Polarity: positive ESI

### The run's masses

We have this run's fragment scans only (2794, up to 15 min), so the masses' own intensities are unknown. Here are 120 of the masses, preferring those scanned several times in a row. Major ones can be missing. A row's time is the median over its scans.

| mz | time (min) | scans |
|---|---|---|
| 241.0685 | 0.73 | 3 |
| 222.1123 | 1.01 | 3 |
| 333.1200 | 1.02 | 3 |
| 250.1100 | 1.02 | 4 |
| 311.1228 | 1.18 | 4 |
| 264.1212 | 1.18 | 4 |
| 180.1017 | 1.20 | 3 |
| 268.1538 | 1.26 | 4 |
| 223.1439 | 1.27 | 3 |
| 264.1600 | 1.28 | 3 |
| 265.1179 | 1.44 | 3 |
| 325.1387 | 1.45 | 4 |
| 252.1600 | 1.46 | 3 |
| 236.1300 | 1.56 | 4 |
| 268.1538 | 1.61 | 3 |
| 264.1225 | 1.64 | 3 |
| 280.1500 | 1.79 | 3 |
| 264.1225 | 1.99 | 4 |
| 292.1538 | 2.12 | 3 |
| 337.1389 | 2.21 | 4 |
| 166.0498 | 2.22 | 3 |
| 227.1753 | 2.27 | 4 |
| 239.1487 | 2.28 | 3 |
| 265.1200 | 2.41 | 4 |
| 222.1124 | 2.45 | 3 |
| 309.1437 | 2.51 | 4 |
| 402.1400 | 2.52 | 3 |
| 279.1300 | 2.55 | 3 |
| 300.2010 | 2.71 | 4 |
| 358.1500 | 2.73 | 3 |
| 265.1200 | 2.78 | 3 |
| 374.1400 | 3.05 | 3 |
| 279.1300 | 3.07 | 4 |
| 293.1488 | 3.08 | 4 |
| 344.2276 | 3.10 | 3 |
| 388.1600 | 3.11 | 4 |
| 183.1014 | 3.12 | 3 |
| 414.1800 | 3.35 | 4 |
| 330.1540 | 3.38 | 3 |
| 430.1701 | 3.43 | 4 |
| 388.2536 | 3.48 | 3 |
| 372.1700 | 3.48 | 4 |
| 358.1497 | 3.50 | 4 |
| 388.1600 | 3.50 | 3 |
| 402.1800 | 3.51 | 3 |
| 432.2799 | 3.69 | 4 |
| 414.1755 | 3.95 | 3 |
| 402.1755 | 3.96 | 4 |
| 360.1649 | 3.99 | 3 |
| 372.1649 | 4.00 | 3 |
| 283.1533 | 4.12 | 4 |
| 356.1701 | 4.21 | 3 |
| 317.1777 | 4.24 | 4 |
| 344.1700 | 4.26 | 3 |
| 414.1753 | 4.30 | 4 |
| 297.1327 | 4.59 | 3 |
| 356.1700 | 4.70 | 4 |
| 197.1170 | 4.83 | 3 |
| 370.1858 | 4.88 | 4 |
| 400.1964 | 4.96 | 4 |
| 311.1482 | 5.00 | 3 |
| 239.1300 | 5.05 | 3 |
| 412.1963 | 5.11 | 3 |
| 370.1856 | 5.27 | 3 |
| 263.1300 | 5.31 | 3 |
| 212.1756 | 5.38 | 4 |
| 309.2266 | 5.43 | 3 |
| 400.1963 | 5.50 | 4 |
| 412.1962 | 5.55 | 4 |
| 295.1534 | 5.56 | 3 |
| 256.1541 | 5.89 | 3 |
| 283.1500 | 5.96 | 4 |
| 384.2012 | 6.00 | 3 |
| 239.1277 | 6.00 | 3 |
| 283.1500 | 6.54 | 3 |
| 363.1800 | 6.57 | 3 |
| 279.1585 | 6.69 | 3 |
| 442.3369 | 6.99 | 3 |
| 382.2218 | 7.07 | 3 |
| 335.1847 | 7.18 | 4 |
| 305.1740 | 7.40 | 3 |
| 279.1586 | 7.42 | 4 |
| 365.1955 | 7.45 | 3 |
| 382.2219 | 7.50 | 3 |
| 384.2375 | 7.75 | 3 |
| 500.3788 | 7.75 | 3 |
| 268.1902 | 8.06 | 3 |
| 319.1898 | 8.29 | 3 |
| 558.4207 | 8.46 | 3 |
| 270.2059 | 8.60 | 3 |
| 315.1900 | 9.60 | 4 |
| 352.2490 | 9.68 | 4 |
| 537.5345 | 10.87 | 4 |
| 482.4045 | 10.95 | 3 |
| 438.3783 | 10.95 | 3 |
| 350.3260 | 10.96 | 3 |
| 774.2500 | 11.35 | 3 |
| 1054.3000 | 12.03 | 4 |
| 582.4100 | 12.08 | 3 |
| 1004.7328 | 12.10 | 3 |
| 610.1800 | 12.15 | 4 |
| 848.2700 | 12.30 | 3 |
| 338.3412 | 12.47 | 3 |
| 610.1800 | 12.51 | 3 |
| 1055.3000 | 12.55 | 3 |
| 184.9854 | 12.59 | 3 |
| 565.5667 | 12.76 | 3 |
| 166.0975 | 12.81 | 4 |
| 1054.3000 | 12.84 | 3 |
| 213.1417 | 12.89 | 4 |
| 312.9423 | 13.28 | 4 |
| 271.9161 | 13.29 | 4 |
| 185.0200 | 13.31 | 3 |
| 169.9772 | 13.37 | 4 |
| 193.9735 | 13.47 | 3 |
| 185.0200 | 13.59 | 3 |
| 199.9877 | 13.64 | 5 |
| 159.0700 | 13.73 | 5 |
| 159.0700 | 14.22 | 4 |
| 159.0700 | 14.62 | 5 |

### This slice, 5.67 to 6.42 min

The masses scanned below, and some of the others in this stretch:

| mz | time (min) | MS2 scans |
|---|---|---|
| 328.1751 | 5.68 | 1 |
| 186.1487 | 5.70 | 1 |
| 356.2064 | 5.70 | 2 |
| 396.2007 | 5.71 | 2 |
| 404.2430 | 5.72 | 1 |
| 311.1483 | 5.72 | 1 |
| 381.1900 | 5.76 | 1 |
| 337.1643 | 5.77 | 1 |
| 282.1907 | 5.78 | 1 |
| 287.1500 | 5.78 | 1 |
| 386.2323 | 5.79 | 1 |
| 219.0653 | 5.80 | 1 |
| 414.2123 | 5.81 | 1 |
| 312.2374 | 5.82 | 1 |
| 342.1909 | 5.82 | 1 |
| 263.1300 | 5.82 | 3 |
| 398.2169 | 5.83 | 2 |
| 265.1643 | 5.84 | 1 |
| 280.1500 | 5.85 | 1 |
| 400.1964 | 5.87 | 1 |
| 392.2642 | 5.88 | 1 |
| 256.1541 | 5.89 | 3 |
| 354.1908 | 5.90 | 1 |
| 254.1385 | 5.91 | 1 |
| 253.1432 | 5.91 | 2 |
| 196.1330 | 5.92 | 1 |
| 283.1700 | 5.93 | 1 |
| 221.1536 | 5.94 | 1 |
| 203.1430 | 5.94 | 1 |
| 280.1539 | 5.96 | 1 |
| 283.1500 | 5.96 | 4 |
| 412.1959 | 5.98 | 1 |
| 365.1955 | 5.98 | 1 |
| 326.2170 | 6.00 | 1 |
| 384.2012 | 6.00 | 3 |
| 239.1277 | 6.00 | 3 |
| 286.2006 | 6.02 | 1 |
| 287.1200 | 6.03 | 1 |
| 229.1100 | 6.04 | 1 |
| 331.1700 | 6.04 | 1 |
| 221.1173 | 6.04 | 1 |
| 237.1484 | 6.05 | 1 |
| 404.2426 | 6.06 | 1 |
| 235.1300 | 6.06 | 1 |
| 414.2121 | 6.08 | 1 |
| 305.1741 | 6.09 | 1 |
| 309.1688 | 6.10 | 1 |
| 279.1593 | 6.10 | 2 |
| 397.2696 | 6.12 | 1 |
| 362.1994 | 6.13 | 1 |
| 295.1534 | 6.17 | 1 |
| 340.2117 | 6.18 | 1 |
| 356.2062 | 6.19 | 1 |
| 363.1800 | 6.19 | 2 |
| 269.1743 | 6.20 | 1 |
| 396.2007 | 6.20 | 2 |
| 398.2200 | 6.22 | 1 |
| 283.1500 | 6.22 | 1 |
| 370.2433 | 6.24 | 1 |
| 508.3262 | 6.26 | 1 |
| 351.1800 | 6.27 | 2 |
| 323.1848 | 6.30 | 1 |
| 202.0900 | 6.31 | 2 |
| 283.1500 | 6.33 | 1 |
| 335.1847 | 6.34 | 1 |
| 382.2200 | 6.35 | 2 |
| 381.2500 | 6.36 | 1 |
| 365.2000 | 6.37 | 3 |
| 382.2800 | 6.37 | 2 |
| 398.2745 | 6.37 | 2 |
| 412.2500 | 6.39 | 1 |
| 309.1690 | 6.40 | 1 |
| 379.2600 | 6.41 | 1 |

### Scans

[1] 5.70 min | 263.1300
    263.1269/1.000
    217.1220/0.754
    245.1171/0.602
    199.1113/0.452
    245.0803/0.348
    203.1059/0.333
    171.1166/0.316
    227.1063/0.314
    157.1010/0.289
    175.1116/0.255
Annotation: Tentative composition C15H19O4+. Confidence 0.80.
Assigned peaks:
263.1269 C15H19O4+ (precursor)
245.1171 C15H17O3+ (loss of H2O)
227.1063 C15H15O2+ (loss of 2 H2O)
217.1220 C14H17O2+ (loss of CH2O2)
203.1059 C13H15O2+ (loss of C2H4O2)
199.1113 C14H15O+ (loss of CH2O2 + H2O)
175.1116 C12H15O+ (loss of C3H4O3)
171.1166 C13H15+ (loss of C2H4O4)
157.1010 C12H13+ (loss of C3H6O4)

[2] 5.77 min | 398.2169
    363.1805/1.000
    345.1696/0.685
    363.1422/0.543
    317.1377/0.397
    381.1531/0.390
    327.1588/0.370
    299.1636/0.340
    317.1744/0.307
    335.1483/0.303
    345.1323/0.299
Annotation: Likely formula C20H28O7 ([M+NH4]+, ion C20H32NO7+). Confidence 0.95.
Assigned peaks:
363.1805 C20H27O6+ (loss of H2O + NH3)
345.1696 C20H25O5+ (loss of 2 H2O + NH3)
335.1483 C18H23O6+
327.1588 C20H23O4+
317.1744 C19H25O4+
317.1377 C18H21O5+
299.1636 C19H23O3+

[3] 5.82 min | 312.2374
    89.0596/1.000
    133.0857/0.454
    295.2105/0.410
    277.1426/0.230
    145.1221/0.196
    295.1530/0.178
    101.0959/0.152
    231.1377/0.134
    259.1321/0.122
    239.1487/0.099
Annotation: Tentatively 2-[2-[2-[2-(2-butoxyethoxy)ethoxy]ethoxy]ethoxy]ethanol, CCCCOCCOCCOCCOCCOCCO (C14H30O6, [M+NH4]+). Confidence 0.63. Class: Organooxygen compounds.
Assigned peaks:
295.2105 C14H31O6+ (loss of NH3)
239.1487 C10H23O6+ (loss of C4H11N)
145.1221 C8H17O2+
101.0959 C6H13O+
89.0596 C4H9O2+
Structure candidates for C14H30O6 [M+NH4]+, most likely first:
2-[2-[2-[2-(2-butoxyethoxy)ethoxy]ethoxy]ethoxy]ethanol, CCCCOCCOCCOCCOCCOCCO (0.63)
not listed (0.37)

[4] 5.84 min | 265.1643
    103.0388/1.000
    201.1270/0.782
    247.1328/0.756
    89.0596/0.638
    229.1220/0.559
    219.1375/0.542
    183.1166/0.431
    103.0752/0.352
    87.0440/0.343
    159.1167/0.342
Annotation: Likely formula C12H24O6 ([M+H]+, ion C12H25O6+). Confidence 0.85.
Assigned peaks:
103.0752 C5H11O2+ (loss of C7H14O4)
103.0388 C4H7O3+ (loss of C8H18O3)
89.0596 C4H9O2+ (loss of C8H16O4)
87.0440 C4H7O2+ (loss of C8H18O4)

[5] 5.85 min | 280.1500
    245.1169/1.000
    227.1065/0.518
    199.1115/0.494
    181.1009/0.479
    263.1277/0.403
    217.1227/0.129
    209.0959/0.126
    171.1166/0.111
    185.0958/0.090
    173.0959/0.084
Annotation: No formula scored well. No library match.

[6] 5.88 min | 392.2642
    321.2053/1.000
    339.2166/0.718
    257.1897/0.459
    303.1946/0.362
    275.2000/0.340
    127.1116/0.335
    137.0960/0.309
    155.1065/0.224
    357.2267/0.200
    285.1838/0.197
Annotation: Neutral losses: H2O + NH3 to 357.2267. Candidate ion formulas, none certain: C19H38NO7+ 0.59. The first would be C19H34O7 as [M+NH4]+. If C19H38NO7+: fragment formulas: 357.2267 C19H33O6+, 339.2166 C19H31O5+, 321.2053 C19H29O4+, 303.1946 C19H27O3+, 275.2000 C18H27O2+, 257.1897 C18H25O+, 155.1065 C9H15O2+, 137.0960 C9H13O+, 127.1116 C8H15O+. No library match.

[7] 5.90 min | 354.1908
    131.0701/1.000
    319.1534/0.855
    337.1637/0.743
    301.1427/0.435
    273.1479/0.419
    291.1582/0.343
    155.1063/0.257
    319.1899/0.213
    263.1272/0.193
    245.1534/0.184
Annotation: Likely formula C18H24O6 ([M+NH4]+, ion C18H28NO6+). Confidence 0.95.
Assigned peaks:
337.1637 C18H25O6+ (loss of NH3)
319.1534 C18H23O5+ (loss of H2O + NH3)
301.1427 C18H21O4+ (loss of 2 H2O + NH3)
291.1582 C17H23O4+ (loss of CH5NO2)
273.1479 C17H21O3+
263.1272 C15H19O4+ (loss of C3H9NO2)
245.1534 C16H21O2+ (loss of C2H7NO4)
155.1063 C9H15O2+ (loss of C9H13NO4)
131.0701 C6H11O3+

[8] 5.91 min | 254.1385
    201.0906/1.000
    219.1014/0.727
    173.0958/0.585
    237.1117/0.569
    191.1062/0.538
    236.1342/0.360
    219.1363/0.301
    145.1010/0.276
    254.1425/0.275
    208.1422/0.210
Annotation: Tentative composition C13H20NO4+. The call may need more than this one scan. Confidence 0.74.
Assigned peaks:
237.1117 C13H17O4+ (loss of NH3)
219.1014 C13H15O3+ (loss of H2O + NH3)
201.0906 C13H13O2+ (loss of 2 H2O + NH3)
191.1062 C12H15O2+ (loss of CH5NO2)
173.0958 C12H13O+

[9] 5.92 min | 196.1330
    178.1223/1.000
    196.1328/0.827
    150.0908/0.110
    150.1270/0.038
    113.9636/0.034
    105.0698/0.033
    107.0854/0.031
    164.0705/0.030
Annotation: The ion is C11H18NO2+. Confidence 1.00.
Assigned peaks:
196.1328 C11H18NO2+ (precursor)
178.1223 C11H16NO+ (loss of H2O)
150.0908 C9H12NO+ (loss of C2H6O)

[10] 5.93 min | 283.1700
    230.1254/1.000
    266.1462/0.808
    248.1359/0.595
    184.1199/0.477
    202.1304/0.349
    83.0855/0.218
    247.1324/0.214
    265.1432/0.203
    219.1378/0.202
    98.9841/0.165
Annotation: Low-mass fragments fit 83.0855 C6H11+. No formula scored well. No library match.

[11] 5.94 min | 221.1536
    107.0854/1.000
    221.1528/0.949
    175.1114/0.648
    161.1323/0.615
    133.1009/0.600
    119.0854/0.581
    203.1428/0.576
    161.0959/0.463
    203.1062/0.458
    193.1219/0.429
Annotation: The ion is C14H21O2+. Confidence 1.00.
Assigned peaks:
221.1528 C14H21O2+ (precursor)
203.1428 C14H19O+ (loss of H2O)
193.1219 C12H17O2+ (loss of C2H4)
175.1114 C12H15O+ (loss of C2H6O)
161.1323 C12H17+ (loss of C2H4O2)
161.0959 C11H13O+ (loss of C3H8O)
119.0854 C9H11+ (loss of C5H10O2)
107.0854 C8H11+ (loss of C6H10O2)

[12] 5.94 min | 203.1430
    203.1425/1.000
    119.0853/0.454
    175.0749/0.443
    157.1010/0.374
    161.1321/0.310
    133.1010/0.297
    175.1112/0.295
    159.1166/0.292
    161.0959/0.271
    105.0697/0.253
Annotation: The ion is C14H19O+. Confidence 1.00.
Assigned peaks:
203.1425 C14H19O+ (precursor)
175.1112 C12H15O+ (loss of C2H4)
161.1321 C12H17+ (loss of C2H2O)
161.0959 C11H13O+ (loss of C3H6)
157.1010 C12H13+ (loss of C2H6O)
119.0853 C9H11+ (loss of C5H8O)
105.0697 C8H9+ (loss of C6H10O)

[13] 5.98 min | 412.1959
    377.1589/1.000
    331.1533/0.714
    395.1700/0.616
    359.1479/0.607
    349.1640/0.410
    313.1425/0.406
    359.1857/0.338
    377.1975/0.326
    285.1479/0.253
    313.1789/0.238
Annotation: Likely formula C20H26O8 ([M+NH4]+, ion C20H30NO8+). Confidence 0.96.
Assigned peaks:
395.1700 C20H27O8+ (loss of NH3)
377.1589 C20H25O7+ (loss of H2O + NH3)
359.1479 C20H23O6+ (loss of 2 H2O + NH3)
349.1640 C19H25O6+ (loss of CH5NO2)
331.1533 C19H23O5+
313.1425 C19H21O4+
285.1479 C18H21O3+

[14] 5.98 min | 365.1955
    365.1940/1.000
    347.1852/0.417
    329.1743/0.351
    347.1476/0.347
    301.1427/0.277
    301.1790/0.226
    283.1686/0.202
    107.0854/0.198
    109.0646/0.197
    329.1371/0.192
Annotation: Tentative composition C20H29O6+. Possibly formed in the source. Confidence 0.88.
Assigned peaks:
365.1940 C20H29O6+ (precursor)
347.1852 C20H27O5+ (loss of H2O)
329.1743 C20H25O4+ (loss of 2 H2O)
301.1790 C19H25O3+ (loss of CH2O2 + H2O)
301.1427 C18H21O4+
283.1686 C19H23O2+
109.0646 C7H9O+
107.0854 C8H11+

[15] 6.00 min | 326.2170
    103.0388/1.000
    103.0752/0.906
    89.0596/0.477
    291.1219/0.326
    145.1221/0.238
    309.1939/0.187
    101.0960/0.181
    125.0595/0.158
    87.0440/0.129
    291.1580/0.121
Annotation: Likely formula C14H28O7 ([M+NH4]+, ion C14H32NO7+). Confidence 0.96.
Assigned peaks:
145.1221 C8H17O2+ (loss of C6H15NO5)
125.0595 C7H9O2+
103.0752 C5H11O2+
103.0388 C4H7O3+
101.0960 C6H13O+
89.0596 C4H9O2+
87.0440 C4H7O2+

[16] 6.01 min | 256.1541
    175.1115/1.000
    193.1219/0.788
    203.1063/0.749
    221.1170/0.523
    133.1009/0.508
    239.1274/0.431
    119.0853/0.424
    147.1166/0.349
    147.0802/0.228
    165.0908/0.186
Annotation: Likely formula C13H18O4 ([M+NH4]+, ion C13H22NO4+). Confidence 0.99.
Assigned peaks:
239.1274 C13H19O4+ (loss of NH3)
221.1170 C13H17O3+ (loss of H2O + NH3)
203.1063 C13H15O2+ (loss of 2 H2O + NH3)
193.1219 C12H17O2+ (loss of CH5NO2)
175.1115 C12H15O+
165.0908 C10H13O2+ (loss of C3H9NO2)
147.1166 C11H15+ (loss of C2H7NO4)
147.0802 C10H11O+
119.0853 C9H11+ (loss of C4H11NO4)

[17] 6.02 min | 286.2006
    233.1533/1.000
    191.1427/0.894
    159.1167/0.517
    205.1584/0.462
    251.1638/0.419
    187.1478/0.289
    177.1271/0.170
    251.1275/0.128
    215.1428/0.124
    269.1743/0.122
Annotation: The ion is C15H28NO4+. Confidence 1.00. Class: Prenol lipids.
Assigned peaks:
269.1743 C15H25O4+ (loss of NH3)
251.1638 C15H23O3+ (loss of H2O + NH3)
233.1533 C15H21O2+ (loss of 2 H2O + NH3)
215.1428 C15H19O+
205.1584 C14H21O+
191.1427 C13H19O+
187.1478 C14H19+
177.1271 C12H17O+

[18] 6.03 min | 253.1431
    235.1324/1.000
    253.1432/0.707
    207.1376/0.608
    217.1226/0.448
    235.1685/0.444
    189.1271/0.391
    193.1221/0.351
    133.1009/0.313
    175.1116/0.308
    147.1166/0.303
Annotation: Likely formula C14H20O4 ([M+H]+, ion C14H21O4+). Confidence 0.94.
Assigned peaks:
253.1432 C14H21O4+ (precursor)
235.1324 C14H19O3+ (loss of H2O)
217.1226 C14H17O2+ (loss of 2 H2O)
207.1376 C13H19O2+ (loss of CH2O2)
193.1221 C12H17O2+ (loss of C2H4O2)
189.1271 C13H17O+ (loss of CH2O2 + H2O)
175.1116 C12H15O+ (loss of C2H6O3)
147.1166 C11H15+ (loss of C3H6O4)

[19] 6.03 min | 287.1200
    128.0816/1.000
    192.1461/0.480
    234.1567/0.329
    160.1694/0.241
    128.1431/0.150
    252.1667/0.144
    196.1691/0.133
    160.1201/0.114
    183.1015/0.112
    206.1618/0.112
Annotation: No formula scored well. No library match.

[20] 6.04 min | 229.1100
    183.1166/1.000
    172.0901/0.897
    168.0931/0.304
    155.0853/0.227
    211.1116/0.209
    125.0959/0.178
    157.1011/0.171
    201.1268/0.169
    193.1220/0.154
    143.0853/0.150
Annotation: Low-mass fragments fit 157.1011 C12H13+, 155.0853 C12H11+, 125.0959 C8H13O+. No formula scored well. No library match.

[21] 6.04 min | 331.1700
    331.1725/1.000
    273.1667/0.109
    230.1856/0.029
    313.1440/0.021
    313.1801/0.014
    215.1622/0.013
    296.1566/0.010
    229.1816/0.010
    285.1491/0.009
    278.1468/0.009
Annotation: No formula scored well. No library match.

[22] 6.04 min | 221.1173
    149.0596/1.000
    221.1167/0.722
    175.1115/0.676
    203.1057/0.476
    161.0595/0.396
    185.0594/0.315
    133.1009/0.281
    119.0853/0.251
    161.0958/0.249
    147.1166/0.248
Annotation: The ion is C13H17O3+. Confidence 1.00.
Assigned peaks:
221.1167 C13H17O3+ (precursor)
203.1057 C13H15O2+ (loss of H2O)
175.1115 C12H15O+ (loss of CH2O2)
161.0958 C11H13O+ (loss of C2H4O2)
161.0595 C10H9O2+ (loss of C3H8O)
149.0596 C9H9O2+ (loss of C4H8O)
147.1166 C11H15+ (loss of C2H2O3)
119.0853 C9H11+ (loss of C4H6O3)

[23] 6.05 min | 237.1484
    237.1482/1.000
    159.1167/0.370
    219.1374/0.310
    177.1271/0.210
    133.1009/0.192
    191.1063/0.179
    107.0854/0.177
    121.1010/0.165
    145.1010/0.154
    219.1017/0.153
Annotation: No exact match. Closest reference: parthenolide, C=C1C(=O)OC2C1CCC(C)=CCCC1(C)OC21 ([M+H]+ 249.1485), shifted by -12.0000 (-C). Ion C14H21O3+, neutral C14H20O3. The link is tentative.
Assigned peaks:
237.1482 C14H21O3+ (precursor)
219.1374 C14H19O2+ (loss of H2O)
191.1063 C12H15O2+ (loss of C2H6O)
177.1271 C12H17O+ (loss of C2H4O2)
107.0854 C8H11+ (loss of C6H10O3)

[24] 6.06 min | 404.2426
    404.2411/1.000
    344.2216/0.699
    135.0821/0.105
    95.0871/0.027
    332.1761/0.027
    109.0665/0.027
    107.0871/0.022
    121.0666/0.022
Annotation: Likely formula C23H33NO5 ([M+H]+, ion C23H34NO5+). Confidence 0.91.
Assigned peaks:
404.2411 C23H34NO5+ (precursor)
344.2216 C21H30NO3+ (loss of C2H4O2)

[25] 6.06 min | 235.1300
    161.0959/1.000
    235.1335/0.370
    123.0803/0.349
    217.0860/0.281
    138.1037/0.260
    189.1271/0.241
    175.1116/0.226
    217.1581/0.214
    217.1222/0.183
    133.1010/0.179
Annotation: Tentative composition C12H20NaO3+. Confidence 0.61.
Assigned peaks:
175.1116 C12H15O+
161.0959 C11H13O+

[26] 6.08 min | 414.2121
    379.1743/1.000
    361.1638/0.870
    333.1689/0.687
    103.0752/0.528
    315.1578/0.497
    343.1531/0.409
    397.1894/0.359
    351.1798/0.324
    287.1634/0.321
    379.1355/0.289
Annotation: Likely formula C20H28O8 ([M+NH4]+, ion C20H32NO8+). Confidence 0.96.
Assigned peaks:
379.1743 C20H27O7+ (loss of H2O + NH3)
361.1638 C20H25O6+ (loss of 2 H2O + NH3)
351.1798 C19H27O6+ (loss of CH5NO2)
343.1531 C20H23O5+
333.1689 C19H25O5+
315.1578 C19H23O4+
287.1634 C18H23O3+
103.0752 C5H11O2+

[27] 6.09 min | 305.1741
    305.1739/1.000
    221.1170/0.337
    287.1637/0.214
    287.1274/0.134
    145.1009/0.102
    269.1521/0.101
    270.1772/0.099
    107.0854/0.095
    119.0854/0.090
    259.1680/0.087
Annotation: The ion is C18H25O4+. Confidence 1.00.
Assigned peaks:
305.1739 C18H25O4+ (precursor)
287.1637 C18H23O3+ (loss of H2O)
269.1521 C18H21O2+ (loss of 2 H2O)
259.1680 C17H23O2+ (loss of CH2O2)
221.1170 C13H17O3+ (loss of C5H8O)
119.0854 C9H11+ (loss of C9H14O4)
107.0854 C8H11+ (loss of C10H14O4)

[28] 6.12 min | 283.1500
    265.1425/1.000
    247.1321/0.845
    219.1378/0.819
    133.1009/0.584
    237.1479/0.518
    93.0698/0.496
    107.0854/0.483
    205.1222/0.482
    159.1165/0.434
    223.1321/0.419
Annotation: Low-mass fragments fit 107.0854 C8H11+, 93.0698 C7H9+. No formula scored well. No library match.

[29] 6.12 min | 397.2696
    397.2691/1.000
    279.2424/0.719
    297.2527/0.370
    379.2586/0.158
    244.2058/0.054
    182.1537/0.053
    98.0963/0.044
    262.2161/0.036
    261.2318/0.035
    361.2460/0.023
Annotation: Likely formula C21H36N2O5 ([M+H]+, ion C21H37N2O5+). Confidence 0.86.
Assigned peaks:
397.2691 C21H37N2O5+ (precursor)
379.2586 C21H35N2O4+ (loss of H2O)
297.2527 C17H33N2O2+ (loss of C4H4O3)
279.2424 C17H31N2O+ (loss of C4H6O4)
262.2161 C17H28NO+ (loss of C4H9NO4)
261.2318 C17H29N2+ (loss of C4H8O5)
244.2058 C17H26N+ (loss of C4H11NO5)
182.1537 C11H20NO+
98.0963 C6H12N+

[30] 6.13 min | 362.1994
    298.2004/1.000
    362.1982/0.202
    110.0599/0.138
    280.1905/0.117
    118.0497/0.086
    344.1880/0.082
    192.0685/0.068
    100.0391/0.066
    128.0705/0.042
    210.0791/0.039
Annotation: Best formula C17H31NO5S as [M+H]+; not identified further.
Assigned peaks:
362.1982 C17H32NO5S+ (precursor)
344.1880 C17H30NO4S+ (loss of H2O)
298.2004 C16H28NO4+ (loss of CH4OS)
280.1905 C16H26NO3+
192.0685 C7H14NO3S+ (loss of C10H18O2)
128.0705 C6H10NO2+
118.0497 C4H8NO3+
110.0599 C6H8NO+
100.0391 C4H6NO2+

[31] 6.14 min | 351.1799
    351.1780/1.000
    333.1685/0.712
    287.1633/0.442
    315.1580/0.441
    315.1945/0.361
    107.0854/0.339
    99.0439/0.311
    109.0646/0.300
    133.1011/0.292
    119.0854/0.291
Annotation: The ion is C19H27O6+. Confidence 1.00.
Assigned peaks:
351.1780 C19H27O6+ (precursor)
333.1685 C19H25O5+ (loss of H2O)
315.1580 C19H23O4+ (loss of 2 H2O)
287.1633 C18H23O3+ (loss of CH2O2 + H2O)
119.0854 C9H11+
109.0646 C7H9O+
107.0854 C8H11+
99.0439 C5H7O2+

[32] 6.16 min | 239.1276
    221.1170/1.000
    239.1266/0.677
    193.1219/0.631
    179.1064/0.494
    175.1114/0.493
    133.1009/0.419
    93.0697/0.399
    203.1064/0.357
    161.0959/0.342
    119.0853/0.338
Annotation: Likely formula C13H18O4 ([M+H]+, ion C13H19O4+). Confidence 0.89.
Assigned peaks:
239.1266 C13H19O4+ (precursor)
221.1170 C13H17O3+ (loss of H2O)
203.1064 C13H15O2+ (loss of 2 H2O)
193.1219 C12H17O2+ (loss of CH2O2)
179.1064 C11H15O2+ (loss of C2H4O2)
175.1114 C12H15O+ (loss of CH2O2 + H2O)
161.0959 C11H13O+ (loss of C2H6O3)
119.0853 C9H11+ (loss of C4H8O4)
93.0697 C7H9+ (loss of C6H10O4)

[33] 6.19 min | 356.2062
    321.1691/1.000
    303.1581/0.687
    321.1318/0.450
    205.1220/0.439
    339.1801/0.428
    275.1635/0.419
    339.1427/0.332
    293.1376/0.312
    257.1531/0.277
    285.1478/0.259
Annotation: Likely formula C18H26O6 ([M+NH4]+, ion C18H30NO6+). Confidence 0.91.
Assigned peaks:
339.1801 C18H27O6+ (loss of NH3)
321.1691 C18H25O5+ (loss of H2O + NH3)
303.1581 C18H23O4+ (loss of 2 H2O + NH3)
293.1376 C16H21O5+
285.1478 C18H21O3+
275.1635 C17H23O3+
257.1531 C17H21O2+
205.1220 C13H17O2+ (loss of C5H13NO4)

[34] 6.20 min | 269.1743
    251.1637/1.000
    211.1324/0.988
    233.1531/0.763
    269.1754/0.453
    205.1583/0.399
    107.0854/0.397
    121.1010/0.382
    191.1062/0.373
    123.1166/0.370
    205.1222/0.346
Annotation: The ion is C15H25O4+. Confidence 1.00.
Assigned peaks:
269.1754 C15H25O4+ (precursor)
251.1637 C15H23O3+ (loss of H2O)
233.1531 C15H21O2+ (loss of 2 H2O)
211.1324 C12H19O3+ (loss of C3H6O)
205.1583 C14H21O+ (loss of CH2O2 + H2O)
205.1222 C13H17O2+
191.1062 C12H15O2+
123.1166 C9H15+ (loss of C6H10O4)
107.0854 C8H11+ (loss of C7H14O4)

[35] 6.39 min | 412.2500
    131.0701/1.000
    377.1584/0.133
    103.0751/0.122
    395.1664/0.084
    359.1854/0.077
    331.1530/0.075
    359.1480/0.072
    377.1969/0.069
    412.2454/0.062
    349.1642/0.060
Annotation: Low-mass fragments fit 131.0701 C6H11O3+, 103.0751 C5H11O2+. No formula scored well. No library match.

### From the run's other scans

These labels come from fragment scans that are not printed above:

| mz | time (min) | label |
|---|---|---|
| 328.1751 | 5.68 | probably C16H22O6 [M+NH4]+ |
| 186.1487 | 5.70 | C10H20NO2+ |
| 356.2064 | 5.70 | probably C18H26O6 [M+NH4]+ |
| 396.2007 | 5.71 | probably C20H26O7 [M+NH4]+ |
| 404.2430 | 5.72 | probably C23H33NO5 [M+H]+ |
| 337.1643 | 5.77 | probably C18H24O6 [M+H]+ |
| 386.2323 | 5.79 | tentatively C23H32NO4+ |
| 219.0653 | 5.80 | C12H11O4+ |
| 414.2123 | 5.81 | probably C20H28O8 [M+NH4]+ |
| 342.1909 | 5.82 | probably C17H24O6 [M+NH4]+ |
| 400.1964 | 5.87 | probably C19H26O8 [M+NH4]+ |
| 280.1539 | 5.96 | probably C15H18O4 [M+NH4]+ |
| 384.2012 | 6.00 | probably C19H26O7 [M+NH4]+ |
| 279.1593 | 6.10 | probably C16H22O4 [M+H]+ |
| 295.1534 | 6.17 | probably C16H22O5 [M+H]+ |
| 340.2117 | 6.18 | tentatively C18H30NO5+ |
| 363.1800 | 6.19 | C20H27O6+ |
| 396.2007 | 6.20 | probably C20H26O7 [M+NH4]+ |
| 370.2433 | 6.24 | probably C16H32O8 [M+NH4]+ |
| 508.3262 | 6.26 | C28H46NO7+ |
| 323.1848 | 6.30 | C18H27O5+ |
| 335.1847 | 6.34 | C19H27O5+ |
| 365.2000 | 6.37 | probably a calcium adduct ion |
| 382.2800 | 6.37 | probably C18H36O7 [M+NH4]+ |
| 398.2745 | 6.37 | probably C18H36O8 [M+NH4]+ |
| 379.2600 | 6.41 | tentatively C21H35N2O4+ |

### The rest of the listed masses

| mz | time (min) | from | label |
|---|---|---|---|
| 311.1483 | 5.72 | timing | probably [M+H]+ of the molecule that gives 328.1751 (C16H22O6) |
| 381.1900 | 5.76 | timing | probably [M+H]+ of the molecule that gives 398.2169 (C20H28O7) |
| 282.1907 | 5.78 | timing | probably [M+NH4]+ of the molecule that gives 265.1643 (C12H24O6) |
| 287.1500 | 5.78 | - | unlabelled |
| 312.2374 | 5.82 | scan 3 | tentatively 2-[2-[2-[2-(2-butoxyethoxy)ethoxy]ethoxy]ethoxy]ethanol, C14H30O6 [M+NH4]+, usually a lab contaminant |
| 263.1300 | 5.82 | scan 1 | tentatively C15H19O4+ |
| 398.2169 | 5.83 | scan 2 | probably C20H28O7 [M+NH4]+ |
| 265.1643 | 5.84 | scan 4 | probably C12H24O6 [M+H]+ |
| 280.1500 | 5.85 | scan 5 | unlabelled |
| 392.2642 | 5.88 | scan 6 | unlabelled |
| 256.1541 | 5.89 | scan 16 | probably C13H18O4 [M+NH4]+ |
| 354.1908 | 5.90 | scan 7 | probably C18H24O6 [M+NH4]+ |
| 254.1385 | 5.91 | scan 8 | tentatively C13H20NO4+ |
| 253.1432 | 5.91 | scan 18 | probably C14H20O4 [M+H]+ |
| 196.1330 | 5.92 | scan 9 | C11H18NO2+ |
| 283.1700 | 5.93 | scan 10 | unlabelled |
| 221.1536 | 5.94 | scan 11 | C14H21O2+ |
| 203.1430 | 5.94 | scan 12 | C14H19O+ |
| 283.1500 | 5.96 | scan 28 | unlabelled |
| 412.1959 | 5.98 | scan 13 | probably C20H26O8 [M+NH4]+ |
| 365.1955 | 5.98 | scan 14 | tentatively C20H29O6+ |
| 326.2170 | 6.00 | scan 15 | probably C14H28O7 [M+NH4]+ |
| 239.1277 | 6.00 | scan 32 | probably C13H18O4 [M+H]+ |
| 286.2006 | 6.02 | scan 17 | C15H28NO4+ |
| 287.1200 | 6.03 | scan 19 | unlabelled |
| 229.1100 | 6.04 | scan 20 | unlabelled |
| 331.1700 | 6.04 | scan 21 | unlabelled |
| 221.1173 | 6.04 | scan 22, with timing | probably [M+H-H2O]+ of the molecule that gives 239.1277 (C13H18O4) |
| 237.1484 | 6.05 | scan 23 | probably C14H20O3 [M+H]+ |
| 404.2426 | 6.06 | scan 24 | probably C23H33NO5 [M+H]+ |
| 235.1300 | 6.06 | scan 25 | tentatively C12H20NaO3+ |
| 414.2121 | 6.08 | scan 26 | probably C20H28O8 [M+NH4]+ |
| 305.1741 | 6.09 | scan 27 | C18H25O4+ |
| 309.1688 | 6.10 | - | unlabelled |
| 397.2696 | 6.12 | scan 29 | probably C21H36N2O5 [M+H]+ |
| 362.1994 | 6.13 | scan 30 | probably C17H31NO5S [M+H]+ |
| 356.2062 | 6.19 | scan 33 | probably C18H26O6 [M+NH4]+ |
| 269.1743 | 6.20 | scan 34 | C15H25O4+ |
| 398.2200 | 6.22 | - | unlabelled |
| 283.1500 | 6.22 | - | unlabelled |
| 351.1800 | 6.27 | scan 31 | C19H27O6+ |
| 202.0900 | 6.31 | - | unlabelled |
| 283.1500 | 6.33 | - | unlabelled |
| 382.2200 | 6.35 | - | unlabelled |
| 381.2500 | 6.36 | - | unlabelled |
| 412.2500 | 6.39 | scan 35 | unlabelled |
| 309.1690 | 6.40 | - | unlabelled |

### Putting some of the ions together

- At 5.68 min, 2 masses probably come from one molecule, C16H22O6: 328.1751 [M+NH4]+ and 311.1483 [M+H]+.
- At 5.83 min, 2 masses probably come from one molecule, C20H28O7: 398.2169 [M+NH4]+ and 381.1900 [M+H]+.
- At 5.84 min, 2 masses probably come from one molecule, C12H24O6: 265.1643 [M+H]+ and 282.1907 [M+NH4]+.
- At 6.00 min, 2 masses probably come from one molecule, C13H18O4: 239.1277 [M+H]+ and 221.1173 [M+H-H2O]+.